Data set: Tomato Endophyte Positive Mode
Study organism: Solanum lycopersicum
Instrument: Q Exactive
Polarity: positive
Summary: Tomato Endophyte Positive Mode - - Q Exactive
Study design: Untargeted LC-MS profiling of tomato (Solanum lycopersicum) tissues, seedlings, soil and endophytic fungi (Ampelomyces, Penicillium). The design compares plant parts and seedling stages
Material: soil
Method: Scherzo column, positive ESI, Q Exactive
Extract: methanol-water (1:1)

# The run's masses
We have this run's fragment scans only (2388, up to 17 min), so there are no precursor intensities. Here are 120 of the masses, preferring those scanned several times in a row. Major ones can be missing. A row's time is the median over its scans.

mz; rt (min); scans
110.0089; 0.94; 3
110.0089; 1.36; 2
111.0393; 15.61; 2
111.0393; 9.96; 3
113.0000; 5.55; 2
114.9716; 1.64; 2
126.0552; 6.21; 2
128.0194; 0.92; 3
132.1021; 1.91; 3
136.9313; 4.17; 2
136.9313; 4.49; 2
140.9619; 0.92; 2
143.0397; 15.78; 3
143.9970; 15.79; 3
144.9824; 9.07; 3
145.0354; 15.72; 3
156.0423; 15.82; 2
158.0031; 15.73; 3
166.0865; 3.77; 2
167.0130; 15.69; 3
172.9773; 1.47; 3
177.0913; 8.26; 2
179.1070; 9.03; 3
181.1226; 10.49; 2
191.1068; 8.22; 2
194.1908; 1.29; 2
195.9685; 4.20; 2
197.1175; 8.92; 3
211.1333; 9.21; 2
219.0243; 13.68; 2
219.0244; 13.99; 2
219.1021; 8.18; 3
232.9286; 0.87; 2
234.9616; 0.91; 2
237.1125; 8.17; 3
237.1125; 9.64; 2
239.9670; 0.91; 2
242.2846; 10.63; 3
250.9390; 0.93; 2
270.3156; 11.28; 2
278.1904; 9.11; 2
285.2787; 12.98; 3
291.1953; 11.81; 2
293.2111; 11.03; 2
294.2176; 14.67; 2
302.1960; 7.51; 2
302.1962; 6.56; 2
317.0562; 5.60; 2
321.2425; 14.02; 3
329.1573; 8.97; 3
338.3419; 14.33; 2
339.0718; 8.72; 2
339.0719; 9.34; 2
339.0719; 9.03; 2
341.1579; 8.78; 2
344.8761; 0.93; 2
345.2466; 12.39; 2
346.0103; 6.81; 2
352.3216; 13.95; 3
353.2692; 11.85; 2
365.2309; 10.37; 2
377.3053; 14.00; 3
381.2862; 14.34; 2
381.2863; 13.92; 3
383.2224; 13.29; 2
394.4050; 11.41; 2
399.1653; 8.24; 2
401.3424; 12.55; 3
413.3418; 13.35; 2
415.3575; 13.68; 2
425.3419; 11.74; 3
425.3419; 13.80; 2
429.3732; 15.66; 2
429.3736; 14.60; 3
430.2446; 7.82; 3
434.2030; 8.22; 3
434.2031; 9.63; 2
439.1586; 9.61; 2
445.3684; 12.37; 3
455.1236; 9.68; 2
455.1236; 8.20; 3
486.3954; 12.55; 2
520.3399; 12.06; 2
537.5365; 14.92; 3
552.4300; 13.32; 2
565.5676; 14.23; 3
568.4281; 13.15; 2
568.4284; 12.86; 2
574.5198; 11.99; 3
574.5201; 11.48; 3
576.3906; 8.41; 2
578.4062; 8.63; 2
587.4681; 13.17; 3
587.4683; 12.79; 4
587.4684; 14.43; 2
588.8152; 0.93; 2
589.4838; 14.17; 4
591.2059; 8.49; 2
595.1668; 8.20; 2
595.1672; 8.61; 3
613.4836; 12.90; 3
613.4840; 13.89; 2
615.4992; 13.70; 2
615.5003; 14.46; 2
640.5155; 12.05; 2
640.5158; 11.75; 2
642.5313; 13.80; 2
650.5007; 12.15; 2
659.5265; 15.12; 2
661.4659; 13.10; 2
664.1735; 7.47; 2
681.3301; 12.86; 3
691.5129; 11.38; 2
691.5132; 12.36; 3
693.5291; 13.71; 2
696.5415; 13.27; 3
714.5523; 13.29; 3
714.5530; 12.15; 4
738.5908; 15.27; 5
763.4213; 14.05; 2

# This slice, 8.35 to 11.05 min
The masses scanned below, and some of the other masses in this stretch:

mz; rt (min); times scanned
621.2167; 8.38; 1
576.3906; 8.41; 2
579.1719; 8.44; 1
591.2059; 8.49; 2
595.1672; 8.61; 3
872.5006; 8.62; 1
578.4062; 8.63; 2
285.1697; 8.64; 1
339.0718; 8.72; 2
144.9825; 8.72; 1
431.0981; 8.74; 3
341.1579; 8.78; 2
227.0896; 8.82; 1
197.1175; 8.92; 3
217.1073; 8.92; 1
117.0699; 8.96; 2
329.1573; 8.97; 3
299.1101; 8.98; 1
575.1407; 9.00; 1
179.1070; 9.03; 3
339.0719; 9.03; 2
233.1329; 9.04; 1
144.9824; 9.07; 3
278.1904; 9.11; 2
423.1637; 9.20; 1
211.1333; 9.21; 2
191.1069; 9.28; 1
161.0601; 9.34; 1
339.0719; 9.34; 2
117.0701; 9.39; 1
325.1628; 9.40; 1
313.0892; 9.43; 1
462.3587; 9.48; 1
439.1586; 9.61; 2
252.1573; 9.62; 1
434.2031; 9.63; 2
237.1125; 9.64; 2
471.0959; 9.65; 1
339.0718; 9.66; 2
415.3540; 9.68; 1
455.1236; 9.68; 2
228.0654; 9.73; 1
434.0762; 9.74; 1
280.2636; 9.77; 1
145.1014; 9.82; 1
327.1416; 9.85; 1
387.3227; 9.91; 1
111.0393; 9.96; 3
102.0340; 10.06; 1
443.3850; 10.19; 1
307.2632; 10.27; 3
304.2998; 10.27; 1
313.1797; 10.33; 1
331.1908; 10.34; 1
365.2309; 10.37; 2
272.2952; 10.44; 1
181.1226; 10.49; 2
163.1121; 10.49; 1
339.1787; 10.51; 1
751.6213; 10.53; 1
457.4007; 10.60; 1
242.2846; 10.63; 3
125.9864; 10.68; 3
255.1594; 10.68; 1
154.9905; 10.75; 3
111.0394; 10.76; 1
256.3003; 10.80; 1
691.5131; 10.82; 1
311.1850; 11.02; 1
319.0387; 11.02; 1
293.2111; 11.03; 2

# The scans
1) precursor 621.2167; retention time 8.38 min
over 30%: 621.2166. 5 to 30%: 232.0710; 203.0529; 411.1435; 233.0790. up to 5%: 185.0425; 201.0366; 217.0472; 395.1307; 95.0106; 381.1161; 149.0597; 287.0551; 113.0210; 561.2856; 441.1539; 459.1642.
Likely formula C28H38O14 ([M+Na]+, ion C28H38NaO14+).
Structure candidates for C28H38O14 [M+Na]+, most likely first: 49% COc1cc(C(OC2OC(CO)C(O)C(O)C2O)C(CO)Oc2c(OC)cc(C=CCO)cc2OC)cc(OC)c1O | 10% COc1cc(C(O)C(COC2OC(CO)C(O)C(O)C2O)Oc2c(OC)cc(CC=CO)cc2OC)cc(OC)c1O | 4% COc1cc(C(O)C(COC2C(O)OC(CO)C(O)C2O)Oc2c(OC)cc(C=CCO)cc2OC)cc(OC)c1O | 37% other
Annotated peaks: 95.0106 = C3H4NaO2+ | 113.0210 = C3H6NaO3+ | 149.0597 = C9H9O2+ | 185.0425 = C6H10NaO5+ | 201.0366 = C6H10NaO6+ | 203.0529 = C6H12NaO6+ | 217.0472 = C10H10NaO4+ | 232.0710 = C11H13NaO4+• | 233.0790 = C11H14NaO4+ | 287.0551 = C15H11O6+ | 381.1161 = C16H22NaO9+ | 395.1307 = C17H24NaO9+ | 411.1435 = C21H24NaO7+ | 621.2166 = C28H38NaO14+ precursor

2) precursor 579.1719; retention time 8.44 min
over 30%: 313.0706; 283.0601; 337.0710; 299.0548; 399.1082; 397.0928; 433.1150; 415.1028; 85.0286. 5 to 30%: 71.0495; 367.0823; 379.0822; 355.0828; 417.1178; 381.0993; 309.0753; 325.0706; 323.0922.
Likely formula C27H30O14 ([M+H]+, ion C27H31O14+).
Annotated peaks: 71.0495 = C4H7O+ | 85.0286 = C4H5O2+ | 283.0601 = C16H11O5+ | 299.0548 = C16H11O6+ | 309.0753 = C18H13O5+ | 313.0706 = C17H13O6+ | 323.0922 = C19H15O5+ | 325.0706 = C18H13O6+ | 337.0710 = C19H13O6+ | 355.0828 = C19H15O7+ | 367.0823 = C20H15O7+ | 381.0993 = C21H17O7+ | 397.0928 = C21H17O8+ | 399.1082 = C21H19O8+ | 415.1028 = C21H19O9+ | 417.1178 = C21H21O9+ | 433.1150 = C21H21O10+

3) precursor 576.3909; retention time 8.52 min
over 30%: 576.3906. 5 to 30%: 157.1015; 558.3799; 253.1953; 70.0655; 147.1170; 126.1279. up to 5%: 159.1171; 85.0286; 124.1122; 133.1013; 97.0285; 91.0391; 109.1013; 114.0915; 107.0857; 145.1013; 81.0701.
Ion formula C33H54NO7+; adduct and structure open. Class: Steroids and steroid derivatives.
Annotated peaks: 70.0655 = C4H8N+ | 81.0701 = C6H9+ | 85.0286 = C4H5O2+ | 91.0391 = C3H7O3+ | 97.0285 = C5H5O2+ | 107.0857 = C8H11+ | 109.1013 = C8H13+ | 114.0915 = C6H12NO+ | 124.1122 = C8H14N+ | 126.1279 = C8H16N+ | 133.1013 = C10H13+ | 145.1013 = C11H13+ | 147.1170 = C11H15+ | 157.1015 = C12H13+ | 159.1171 = C12H15+ | 253.1953 = C19H25+ | 558.3799 = C33H52NO6+ (loss of H2O) | 576.3906 = C33H54NO7+ precursor

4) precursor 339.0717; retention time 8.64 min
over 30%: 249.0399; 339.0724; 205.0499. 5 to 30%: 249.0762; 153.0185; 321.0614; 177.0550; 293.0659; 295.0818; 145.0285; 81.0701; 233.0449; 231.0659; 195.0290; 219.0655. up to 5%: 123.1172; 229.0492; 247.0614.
Likely formula C15H14O9 ([M+H]+, ion C15H15O9+).
Annotated peaks: 81.0701 = C6H9+ | 145.0285 = C9H5O2+ | 153.0185 = C7H5O4+ | 177.0550 = C10H9O3+ | 195.0290 = C9H7O5+ | 205.0499 = C11H9O4+ | 219.0655 = C12H11O4+ | 229.0492 = C13H9O4+ | 231.0659 = C13H11O4+ | 233.0449 = C12H9O5+ | 247.0614 = C13H11O5+ (loss of C2H4O4) | 249.0399 = C12H9O6+ (loss of C3H6O3) | 249.0762 = C13H13O5+ (loss of C2H2O4) | 293.0659 = C14H13O7+ (loss of CH2O2) | 295.0818 = C14H15O7+ (loss of CO2) | 321.0614 = C15H13O8+ (loss of H2O) | 339.0724 = C15H15O9+ precursor

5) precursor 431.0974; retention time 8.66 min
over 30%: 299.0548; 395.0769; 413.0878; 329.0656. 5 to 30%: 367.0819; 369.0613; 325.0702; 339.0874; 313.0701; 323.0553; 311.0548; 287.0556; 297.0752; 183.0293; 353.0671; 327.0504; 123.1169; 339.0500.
Ion formula C21H19O10+; adduct and structure open. Class: Flavonoids.
Annotated peaks: 183.0293 = C8H7O5+ | 287.0556 = C15H11O6+ | 297.0752 = C17H13O5+ | 299.0548 = C16H11O6+ | 311.0548 = C17H11O6+ | 313.0701 = C17H13O6+ | 323.0553 = C18H11O6+ | 325.0702 = C18H13O6+ | 327.0504 = C17H11O7+ | 329.0656 = C17H13O7+ | 339.0500 = C18H11O7+ (loss of C3H8O3) | 339.0874 = C19H15O6+ (loss of C2H4O4) | 353.0671 = C19H13O7+ (loss of C2H6O3) | 367.0819 = C20H15O7+ (loss of CH2O2 + H2O) | 369.0613 = C19H13O8+ (loss of C2H6O2) | 395.0769 = C21H15O8+ (loss of 2 H2O) | 413.0878 = C21H17O9+ (loss of H2O)

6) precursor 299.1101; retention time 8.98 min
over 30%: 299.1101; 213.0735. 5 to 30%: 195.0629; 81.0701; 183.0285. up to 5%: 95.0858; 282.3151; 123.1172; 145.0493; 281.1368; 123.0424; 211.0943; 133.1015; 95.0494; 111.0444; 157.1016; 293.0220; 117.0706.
Likely formula C12H20O7 ([M+Na]+, ion C12H20NaO7+).
Annotated peaks: 81.0701 = C6H9+ | 95.0494 = C6H7O+ | 95.0858 = C7H11+ | 111.0444 = C6H7O2+ | 117.0706 = C9H9+ | 123.0424 = C5H8NaO2+ | 123.1172 = C9H15+ | 133.1015 = C10H13+ | 145.0493 = C6H9O4+ | 157.1016 = C12H13+ | 195.0629 = C8H12NaO4+ | 211.0943 = C9H16NaO4+ (loss of C3H4O3) | 213.0735 = C8H14NaO5+ (loss of C4H6O2) | 299.1101 = C12H20NaO7+ precursor

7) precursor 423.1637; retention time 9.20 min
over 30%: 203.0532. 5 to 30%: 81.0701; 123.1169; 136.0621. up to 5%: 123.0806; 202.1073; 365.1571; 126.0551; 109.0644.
Small ions: 123.1169 C9H15+, 81.0701 C6H9+. Formula: undetermined. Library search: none.

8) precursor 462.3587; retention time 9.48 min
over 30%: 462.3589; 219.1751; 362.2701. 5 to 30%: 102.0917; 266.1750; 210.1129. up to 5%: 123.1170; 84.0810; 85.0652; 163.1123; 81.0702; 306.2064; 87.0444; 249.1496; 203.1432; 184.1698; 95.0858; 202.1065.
Likely formula C28H47NO4 ([M+H]+, ion C28H48NO4+).
Structure candidates for C28H47NO4 [M+H]+, most likely first: 18% CC(C)(C)c1cc(CCC(=O)OCCN2C(C)(C)CC(O)CC2(C)C)cc(C(C)(C)C)c1O (in silico) | 6% CC(C)(C)c1cc(CCC(=O)OC2CC(C)(C)N(CCO)C(C)(C)C2)cc(C(C)(C)C)c1O | 5% CCCCc1cc(CCC(=O)OCCN2C(C)(C)CC(O)CC2(C)C)cc(CCCC)c1O | 71% other
Annotated peaks: 81.0702 = C6H9+ | 84.0810 = C5H10N+ | 85.0652 = C5H9O+ | 87.0444 = C4H7O2+ | 102.0917 = C5H12NO+ | 123.1170 = C9H15+ | 163.1123 = C11H15O+ | 210.1129 = C11H16NO3+ | 219.1751 = C15H23O+ | 266.1750 = C15H24NO3+ | 306.2064 = C18H28NO3+ | 362.2701 = C22H36NO3+ | 462.3589 = C28H48NO4+ precursor

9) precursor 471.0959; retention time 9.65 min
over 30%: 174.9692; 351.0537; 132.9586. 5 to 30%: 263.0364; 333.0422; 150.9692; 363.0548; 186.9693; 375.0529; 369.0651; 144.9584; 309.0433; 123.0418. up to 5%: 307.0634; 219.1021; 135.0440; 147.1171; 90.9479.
Formula only (level 4): C20H22O11S, [M+H]+.
Annotated peaks: 132.9586 = C3HO4S+ | 135.0440 = C8H7O2+ | 144.9584 = C4HO4S+ | 147.1171 = C11H15+ | 150.9692 = C3H3O5S+ | 174.9692 = C5H3O5S+ | 219.1021 = C13H15O3+ | 263.0364 = C13H11O4S+ | 307.0634 = C15H15O5S+ | 309.0433 = C14H13O6S+ | 333.0422 = C16H13O6S+ | 351.0537 = C16H15O7S+ | 363.0548 = C17H15O7S+ | 369.0651 = C16H17O8S+ | 375.0529 = C18H15O7S+

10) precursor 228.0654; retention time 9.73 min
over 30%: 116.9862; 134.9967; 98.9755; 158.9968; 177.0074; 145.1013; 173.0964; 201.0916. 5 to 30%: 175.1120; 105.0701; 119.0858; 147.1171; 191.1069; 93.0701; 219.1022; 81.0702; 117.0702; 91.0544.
Small ions: 119.0858 C9H11+, 117.0702 C9H9+, 105.0701 C8H9+, 91.0544 C7H7+, 81.0702 C6H9+. Formula: undetermined. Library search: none.

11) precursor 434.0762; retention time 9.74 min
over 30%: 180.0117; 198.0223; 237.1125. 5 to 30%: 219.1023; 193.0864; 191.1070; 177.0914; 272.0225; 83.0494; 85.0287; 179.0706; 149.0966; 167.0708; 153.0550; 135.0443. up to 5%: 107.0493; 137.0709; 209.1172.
Losses from the precursor: C6H10O5 to 272.0225. Small ions: 153.0550 C8H9O3+, 149.0966 C10H13O+, 85.0287 C4H5O2+, 83.0494 C5H7O+. Ranked ion formulas (unconfirmed): C16H20NO11S+ 0.41. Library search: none.

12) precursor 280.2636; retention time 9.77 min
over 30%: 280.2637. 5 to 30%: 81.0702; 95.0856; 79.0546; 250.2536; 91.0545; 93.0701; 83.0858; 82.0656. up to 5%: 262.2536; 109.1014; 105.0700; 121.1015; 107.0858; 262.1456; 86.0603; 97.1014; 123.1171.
A weak lead: SPB 18:2;O2, C18H35NO2, [M+H-H2O]+.
Annotated peaks: 79.0546 = C6H7+ | 81.0702 = C6H9+ | 82.0656 = C5H8N+ | 83.0858 = C6H11+ | 86.0603 = C4H8NO+ | 91.0545 = C7H7+ | 93.0701 = C7H9+ | 95.0856 = C7H11+ | 97.1014 = C7H13+ | 105.0700 = C8H9+ | 107.0858 = C8H11+ | 109.1014 = C8H13+ | 121.1015 = C9H13+ | 123.1171 = C9H15+ | 250.2536 = C17H32N+ (loss of CH2O) | 262.2536 = C18H32N+ (loss of H2O) | 280.2637 = C18H34NO+ precursor

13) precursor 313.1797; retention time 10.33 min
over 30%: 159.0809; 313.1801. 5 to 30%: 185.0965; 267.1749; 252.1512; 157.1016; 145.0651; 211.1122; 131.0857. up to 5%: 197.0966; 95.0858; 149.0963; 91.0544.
Ion formula C20H25O3+; adduct and structure open. Class: Prenol lipids.
Annotated peaks: 95.0858 = C7H11+ | 131.0857 = C10H11+ | 145.0651 = C10H9O+ | 157.1016 = C12H13+ | 159.0809 = C11H11O+ | 185.0965 = C13H13O+ | 197.0966 = C14H13O+ | 211.1122 = C15H15O+ | 252.1512 = C18H20O+• | 267.1749 = C19H23O+ (loss of CH2O2) | 313.1801 = C20H25O3+ precursor

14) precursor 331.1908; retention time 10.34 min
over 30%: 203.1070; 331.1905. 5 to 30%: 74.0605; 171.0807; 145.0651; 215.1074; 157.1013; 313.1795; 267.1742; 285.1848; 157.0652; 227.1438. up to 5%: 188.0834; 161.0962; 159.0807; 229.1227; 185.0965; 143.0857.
Tentatively 15-Hydroxy-7-oxodehydroabietic acid, CC(C)(O)c1ccc2c(c1)C(=O)CC1C(C)(C(=O)O)CCCC21C or a related isomer (C20H26O4, [M+H]+).
Structure candidates for C20H26O4 [M+H]+, most likely first: 40% 15-Hydroxy-7-oxodehydroabietic acid, CC(C)(O)c1ccc2c(c1)C(=O)CC1C(C)(C(=O)O)CCCC21C | 60% other
Annotated peaks: 145.0651 = C10H9O+ | 157.0652 = C11H9O+ | 157.1013 = C12H13+ | 159.0807 = C11H11O+ | 161.0962 = C11H13O+ | 171.0807 = C12H11O+ | 203.1070 = C13H15O2+ | 215.1074 = C14H15O2+ | 227.1438 = C16H19O+ | 267.1742 = C19H23O+ (loss of CH2O2 + H2O) | 285.1848 = C19H25O2+ (loss of CH2O2) | 313.1795 = C20H25O3+ (loss of H2O) | 331.1905 = C20H27O4+ precursor

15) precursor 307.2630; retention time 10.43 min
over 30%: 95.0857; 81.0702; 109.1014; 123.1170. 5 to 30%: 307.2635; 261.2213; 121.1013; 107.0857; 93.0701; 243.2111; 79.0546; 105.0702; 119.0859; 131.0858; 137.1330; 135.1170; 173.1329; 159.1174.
Likely formula C20H34O2 ([M+H]+, ion C20H35O2+). Class: Fatty Acyls.
Annotated peaks: 79.0546 = C6H7+ | 81.0702 = C6H9+ | 93.0701 = C7H9+ | 95.0857 = C7H11+ | 105.0702 = C8H9+ | 107.0857 = C8H11+ | 109.1014 = C8H13+ | 119.0859 = C9H11+ | 121.1013 = C9H13+ | 123.1170 = C9H15+ | 131.0858 = C10H11+ | 135.1170 = C10H15+ | 137.1330 = C10H17+ | 159.1174 = C12H15+ | 243.2111 = C18H27+ | 261.2213 = C18H29O+ (loss of C2H6O) | 307.2635 = C20H35O2+ precursor

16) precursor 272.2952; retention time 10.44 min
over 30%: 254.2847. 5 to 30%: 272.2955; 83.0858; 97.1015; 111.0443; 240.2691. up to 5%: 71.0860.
A weak lead: SPB 17:0;O, C17H37NO, [M+H]+.
Annotated peaks: 83.0858 = C6H11+ | 97.1015 = C7H13+ | 240.2691 = C16H34N+ (loss of CH4O) | 254.2847 = C17H36N+ (loss of H2O) | 272.2955 = C17H38NO+ precursor

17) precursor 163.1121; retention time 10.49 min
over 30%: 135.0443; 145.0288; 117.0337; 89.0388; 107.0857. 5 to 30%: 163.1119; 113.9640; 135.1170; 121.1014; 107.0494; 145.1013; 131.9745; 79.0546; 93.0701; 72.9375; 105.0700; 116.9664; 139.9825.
Ion formula C11H15O+; adduct and structure open.

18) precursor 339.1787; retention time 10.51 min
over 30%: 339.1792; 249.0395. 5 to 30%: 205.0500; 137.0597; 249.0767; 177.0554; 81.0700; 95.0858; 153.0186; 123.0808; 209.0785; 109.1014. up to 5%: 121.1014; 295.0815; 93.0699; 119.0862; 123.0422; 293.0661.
Small ions: 123.0808 C8H11O+, 121.1014 C9H13+, 119.0862 C9H11+, 109.1014 C8H13+, 95.0858 C7H11+, 93.0699 C7H9+, 81.0700 C6H9+. Formula: undetermined. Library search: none.

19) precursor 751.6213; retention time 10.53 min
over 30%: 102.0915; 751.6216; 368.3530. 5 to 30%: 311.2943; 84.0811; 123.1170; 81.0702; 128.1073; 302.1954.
Small ions: 128.1073 C7H14NO+, 123.1170 C9H15+, 84.0811 C5H10N+, 81.0702 C6H9+. Ranked ion formulas (unconfirmed): C44H83N2O7+ 0.19. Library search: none.

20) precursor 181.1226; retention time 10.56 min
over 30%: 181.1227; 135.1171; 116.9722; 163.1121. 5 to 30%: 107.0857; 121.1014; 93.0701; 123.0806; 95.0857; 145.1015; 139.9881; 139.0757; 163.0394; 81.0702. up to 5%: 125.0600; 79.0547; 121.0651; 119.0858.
[M+H]+ of C11H16O2, probably Dihydroactinidiolide, CC1(C)CCCC2(C)OC(=O)C=C12.
Structure candidates for C11H16O2 [M+H]+, most likely first: 88% Dihydroactinidiolide, CC1(C)CCCC2(C)OC(=O)C=C12 | 12% other
Annotated peaks: 79.0547 = C6H7+ | 81.0702 = C6H9+ | 93.0701 = C7H9+ (loss of C4H8O2) | 95.0857 = C7H11+ (loss of C4H6O2) | 107.0857 = C8H11+ (loss of C3H6O2) | 119.0858 = C9H11+ (loss of C2H6O2) | 121.0651 = C8H9O+ (loss of C3H8O) | 121.1014 = C9H13+ (loss of C2H4O2) | 123.0806 = C8H11O+ (loss of C3H6O) | 125.0600 = C7H9O2+ (loss of C4H8) | 135.1171 = C10H15+ (loss of CH2O2) | 139.0757 = C8H11O2+ (loss of C3H6) | 145.1015 = C11H13+ (loss of 2 H2O) | 163.1121 = C11H15O+ (loss of H2O) | 181.1227 = C11H17O2+ precursor

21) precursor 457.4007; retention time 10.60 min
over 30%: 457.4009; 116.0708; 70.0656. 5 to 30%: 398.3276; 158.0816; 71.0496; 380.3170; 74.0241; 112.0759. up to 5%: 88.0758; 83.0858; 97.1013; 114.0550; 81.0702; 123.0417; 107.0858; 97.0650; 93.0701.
Losses from the precursor: C3H9N to 398.3276. Ranked ion formulas (unconfirmed): C26H53N2O4+ 0.59. The first would be C26H52N2O4 as [M+H]+. Under C26H53N2O4+: assigned product ions: 398.3276 C23H44NO4+, 380.3170 C23H42NO3+, 158.0816 C7H12NO3+, 116.0708 C5H10NO2+, 114.0550 C5H8NO2+, 112.0759 C6H10NO+, 97.1013 C7H13+, 88.0758 C4H10NO+, 83.0858 C6H11+, 81.0702 C6H9+, 74.0241 C2H4NO2+, 71.0496 C4H7O+, 70.0656 C4H8N+. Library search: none.

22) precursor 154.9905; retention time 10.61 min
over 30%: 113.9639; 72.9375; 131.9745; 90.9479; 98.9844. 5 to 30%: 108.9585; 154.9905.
Likely inorganic or metal-containing ion.

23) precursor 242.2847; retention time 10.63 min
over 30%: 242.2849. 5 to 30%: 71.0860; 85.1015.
Ion formula C16H36N+; adduct and structure open. Class: Organonitrogen compounds.
Annotated peaks: 71.0860 = C5H11+ | 85.1015 = C6H13+ | 242.2849 = C16H36N+ precursor

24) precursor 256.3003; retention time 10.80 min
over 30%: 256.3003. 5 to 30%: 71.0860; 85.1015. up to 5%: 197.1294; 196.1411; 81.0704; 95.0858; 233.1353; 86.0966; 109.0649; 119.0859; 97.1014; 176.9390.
Ion formula C17H38N+; adduct and structure open. Class: Organonitrogen compounds.
Annotated peaks: 71.0860 = C5H11+ | 85.1015 = C6H13+ | 256.3003 = C17H38N+ precursor

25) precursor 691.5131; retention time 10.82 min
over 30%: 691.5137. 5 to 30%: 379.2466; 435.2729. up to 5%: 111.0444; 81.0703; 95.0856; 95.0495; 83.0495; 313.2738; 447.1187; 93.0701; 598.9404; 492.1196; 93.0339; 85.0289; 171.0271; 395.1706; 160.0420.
Likely formula C39H72O8 ([M+Na]+, ion C39H72NaO8+). Class: Fatty Acyls.
Structure candidates for C39H72O8 [M+Na]+, most likely first: 7% CCCCCC(O)C=CC1C(O)CC(O)C1CCCCCCC(=O)OCC(O)COC(=O)CCCCCCCCCCCCC(C)C | 4% CCCCCCCCCCCCCCCC(=O)OCC(O)COC(=O)CCCCCCC1C(O)CC(O)C1C=CC(O)CCCCC | 89% other
Annotated peaks: 81.0703 = C6H9+ | 83.0495 = C5H7O+ | 85.0289 = C4H5O2+ | 93.0339 = C6H5O+ | 93.0701 = C7H9+ | 95.0495 = C6H7O+ | 95.0856 = C7H11+ | 111.0444 = C6H7O2+ | 171.0271 = C5H8NaO5+ | 313.2738 = C19H37O3+ | 395.1706 = C18H28NaO8+ | 435.2729 = C23H40NaO6+ | 691.5137 = C39H72NaO8+ precursor

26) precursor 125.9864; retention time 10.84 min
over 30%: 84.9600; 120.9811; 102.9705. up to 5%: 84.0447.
Reads as calcium adduct ion (CaC3H4NO2+).

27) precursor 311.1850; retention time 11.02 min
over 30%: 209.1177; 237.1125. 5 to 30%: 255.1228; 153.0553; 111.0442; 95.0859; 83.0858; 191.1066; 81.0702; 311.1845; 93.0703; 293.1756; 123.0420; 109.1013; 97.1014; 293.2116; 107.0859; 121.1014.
Tentative composition C17H27O5+.
Annotated peaks: 81.0702 = C6H9+ | 83.0858 = C6H11+ | 93.0703 = C7H9+ | 95.0859 = C7H11+ | 97.1014 = C7H13+ | 107.0859 = C8H11+ | 109.1013 = C8H13+ | 111.0442 = C6H7O2+ | 121.1014 = C9H13+ | 153.0553 = C8H9O3+ | 191.1066 = C12H15O2+ | 209.1177 = C12H17O3+ | 237.1125 = C13H17O4+ (loss of C4H10O) | 255.1228 = C13H19O5+ (loss of C4H8) | 293.1756 = C17H25O4+ (loss of H2O) | 311.1845 = C17H27O5+ precursor

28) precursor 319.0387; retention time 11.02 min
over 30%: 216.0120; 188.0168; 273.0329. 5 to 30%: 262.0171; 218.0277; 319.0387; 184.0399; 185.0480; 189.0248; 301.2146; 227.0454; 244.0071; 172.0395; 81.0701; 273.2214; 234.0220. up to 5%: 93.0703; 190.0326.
Likely formula C14H10N2O5S ([M+H]+, ion C14H11N2O5S+). Class: Carboxylic acids and derivatives.
Annotated peaks: 172.0395 = C10H6NO2+ | 184.0399 = C11H6NO2+ | 188.0168 = C10H6NOS+ | 190.0326 = C10H8NOS+ | 216.0120 = C11H6NO2S+ | 218.0277 = C11H8NO2S+ | 227.0454 = C12H7N2O3+ (loss of C2H4O2S) | 234.0220 = C11H8NO3S+ (loss of C3H3NO2) | 262.0171 = C12H8NO4S+ (loss of C2H3NO) | 273.0329 = C13H9N2O3S+ (loss of CH2O2) | 319.0387 = C14H11N2O5S+ precursor

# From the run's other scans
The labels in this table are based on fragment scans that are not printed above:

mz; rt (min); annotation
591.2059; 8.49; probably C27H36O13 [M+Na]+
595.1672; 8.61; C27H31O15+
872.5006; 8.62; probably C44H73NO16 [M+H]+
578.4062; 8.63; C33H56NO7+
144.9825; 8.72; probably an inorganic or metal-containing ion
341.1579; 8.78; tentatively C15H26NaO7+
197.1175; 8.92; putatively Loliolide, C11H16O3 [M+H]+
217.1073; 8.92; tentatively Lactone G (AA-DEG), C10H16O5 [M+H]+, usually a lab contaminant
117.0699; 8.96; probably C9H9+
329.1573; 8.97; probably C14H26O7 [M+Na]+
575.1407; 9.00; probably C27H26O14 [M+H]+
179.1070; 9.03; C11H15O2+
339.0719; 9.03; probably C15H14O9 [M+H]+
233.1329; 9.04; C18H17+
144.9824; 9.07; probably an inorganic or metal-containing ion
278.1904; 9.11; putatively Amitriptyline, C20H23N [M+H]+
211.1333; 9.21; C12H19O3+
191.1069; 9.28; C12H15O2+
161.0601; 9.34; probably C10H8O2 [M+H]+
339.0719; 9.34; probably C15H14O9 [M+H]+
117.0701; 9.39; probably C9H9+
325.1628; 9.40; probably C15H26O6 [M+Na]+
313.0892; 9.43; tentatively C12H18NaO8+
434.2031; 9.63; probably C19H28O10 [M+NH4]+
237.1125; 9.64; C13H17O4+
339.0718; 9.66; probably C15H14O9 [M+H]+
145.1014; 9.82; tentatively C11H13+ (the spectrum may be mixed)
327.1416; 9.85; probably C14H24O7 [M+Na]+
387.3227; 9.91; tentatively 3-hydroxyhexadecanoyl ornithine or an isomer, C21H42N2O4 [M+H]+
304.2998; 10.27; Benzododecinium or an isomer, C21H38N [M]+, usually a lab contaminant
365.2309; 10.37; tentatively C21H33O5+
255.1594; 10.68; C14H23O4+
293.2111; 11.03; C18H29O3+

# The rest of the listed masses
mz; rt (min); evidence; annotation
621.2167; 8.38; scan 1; probably C28H38O14 [M+Na]+
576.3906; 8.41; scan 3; C33H54NO7+
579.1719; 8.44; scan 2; probably C27H30O14 [M+H]+
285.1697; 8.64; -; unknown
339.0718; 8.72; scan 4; probably C15H14O9 [M+H]+
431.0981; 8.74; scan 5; C21H19O10+
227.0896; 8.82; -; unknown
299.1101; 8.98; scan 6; probably C12H20O7 [M+Na]+
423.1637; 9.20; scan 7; unknown
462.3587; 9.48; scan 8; probably C28H47NO4 [M+H]+
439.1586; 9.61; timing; probably [M+Na]+ of the molecule that gives 434.2031 (C19H28O10)
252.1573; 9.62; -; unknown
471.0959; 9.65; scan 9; probably C20H22O11S [M+H]+
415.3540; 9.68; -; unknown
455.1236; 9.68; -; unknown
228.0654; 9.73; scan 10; unknown
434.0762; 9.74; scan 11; unknown
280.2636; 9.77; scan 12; tentatively SPB 18:2;O2, C18H35NO2 [M+H-H2O]+
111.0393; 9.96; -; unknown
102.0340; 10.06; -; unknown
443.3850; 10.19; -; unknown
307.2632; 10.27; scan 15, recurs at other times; probably C20H34O2 [M+H]+ (perhaps background, or a peak's tail)
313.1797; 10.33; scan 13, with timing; probably [M+H-H2O]+ of the molecule that gives 331.1908 (tentatively 15-Hydroxy-7-oxodehydroabietic acid or an isomer)
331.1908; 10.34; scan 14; tentatively 15-Hydroxy-7-oxodehydroabietic acid or an isomer, C20H26O4 [M+H]+
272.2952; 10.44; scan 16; tentatively SPB 17:0;O, C17H37NO [M+H]+
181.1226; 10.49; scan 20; likely Dihydroactinidiolide, C11H16O2 [M+H]+
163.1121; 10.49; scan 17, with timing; probably [M+H-H2O]+ of the molecule that gives 181.1226 (likely Dihydroactinidiolide)
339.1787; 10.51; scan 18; unknown
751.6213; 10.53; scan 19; unknown
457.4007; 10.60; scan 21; unknown
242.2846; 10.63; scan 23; C16H36N+
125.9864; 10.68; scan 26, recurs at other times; probably a calcium adduct ion (perhaps background, or a peak's tail)
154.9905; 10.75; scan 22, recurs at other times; probably an inorganic or metal-containing ion (perhaps background, or a peak's tail)
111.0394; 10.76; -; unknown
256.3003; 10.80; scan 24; C17H38N+
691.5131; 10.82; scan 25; probably C39H72O8 [M+Na]+
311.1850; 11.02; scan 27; tentatively C17H27O5+
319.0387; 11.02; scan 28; probably C14H10N2O5S [M+H]+

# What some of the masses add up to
- At 9.63 min, 2 masses probably come from one molecule, C19H28O10: 434.2031 [M+NH4]+ and 439.1586 [M+Na]+.
- At 10.34 min, 2 masses probably come from one molecule, tentatively 15-Hydroxy-7-oxodehydroabietic acid or an isomer (C20H26O4): 331.1908 [M+H]+ and 313.1797 [M+H-H2O]+.
- At 10.49 min, 2 masses probably come from one molecule, likely Dihydroactinidiolide (C11H16O2): 181.1226 [M+H]+ and 163.1121 [M+H-H2O]+.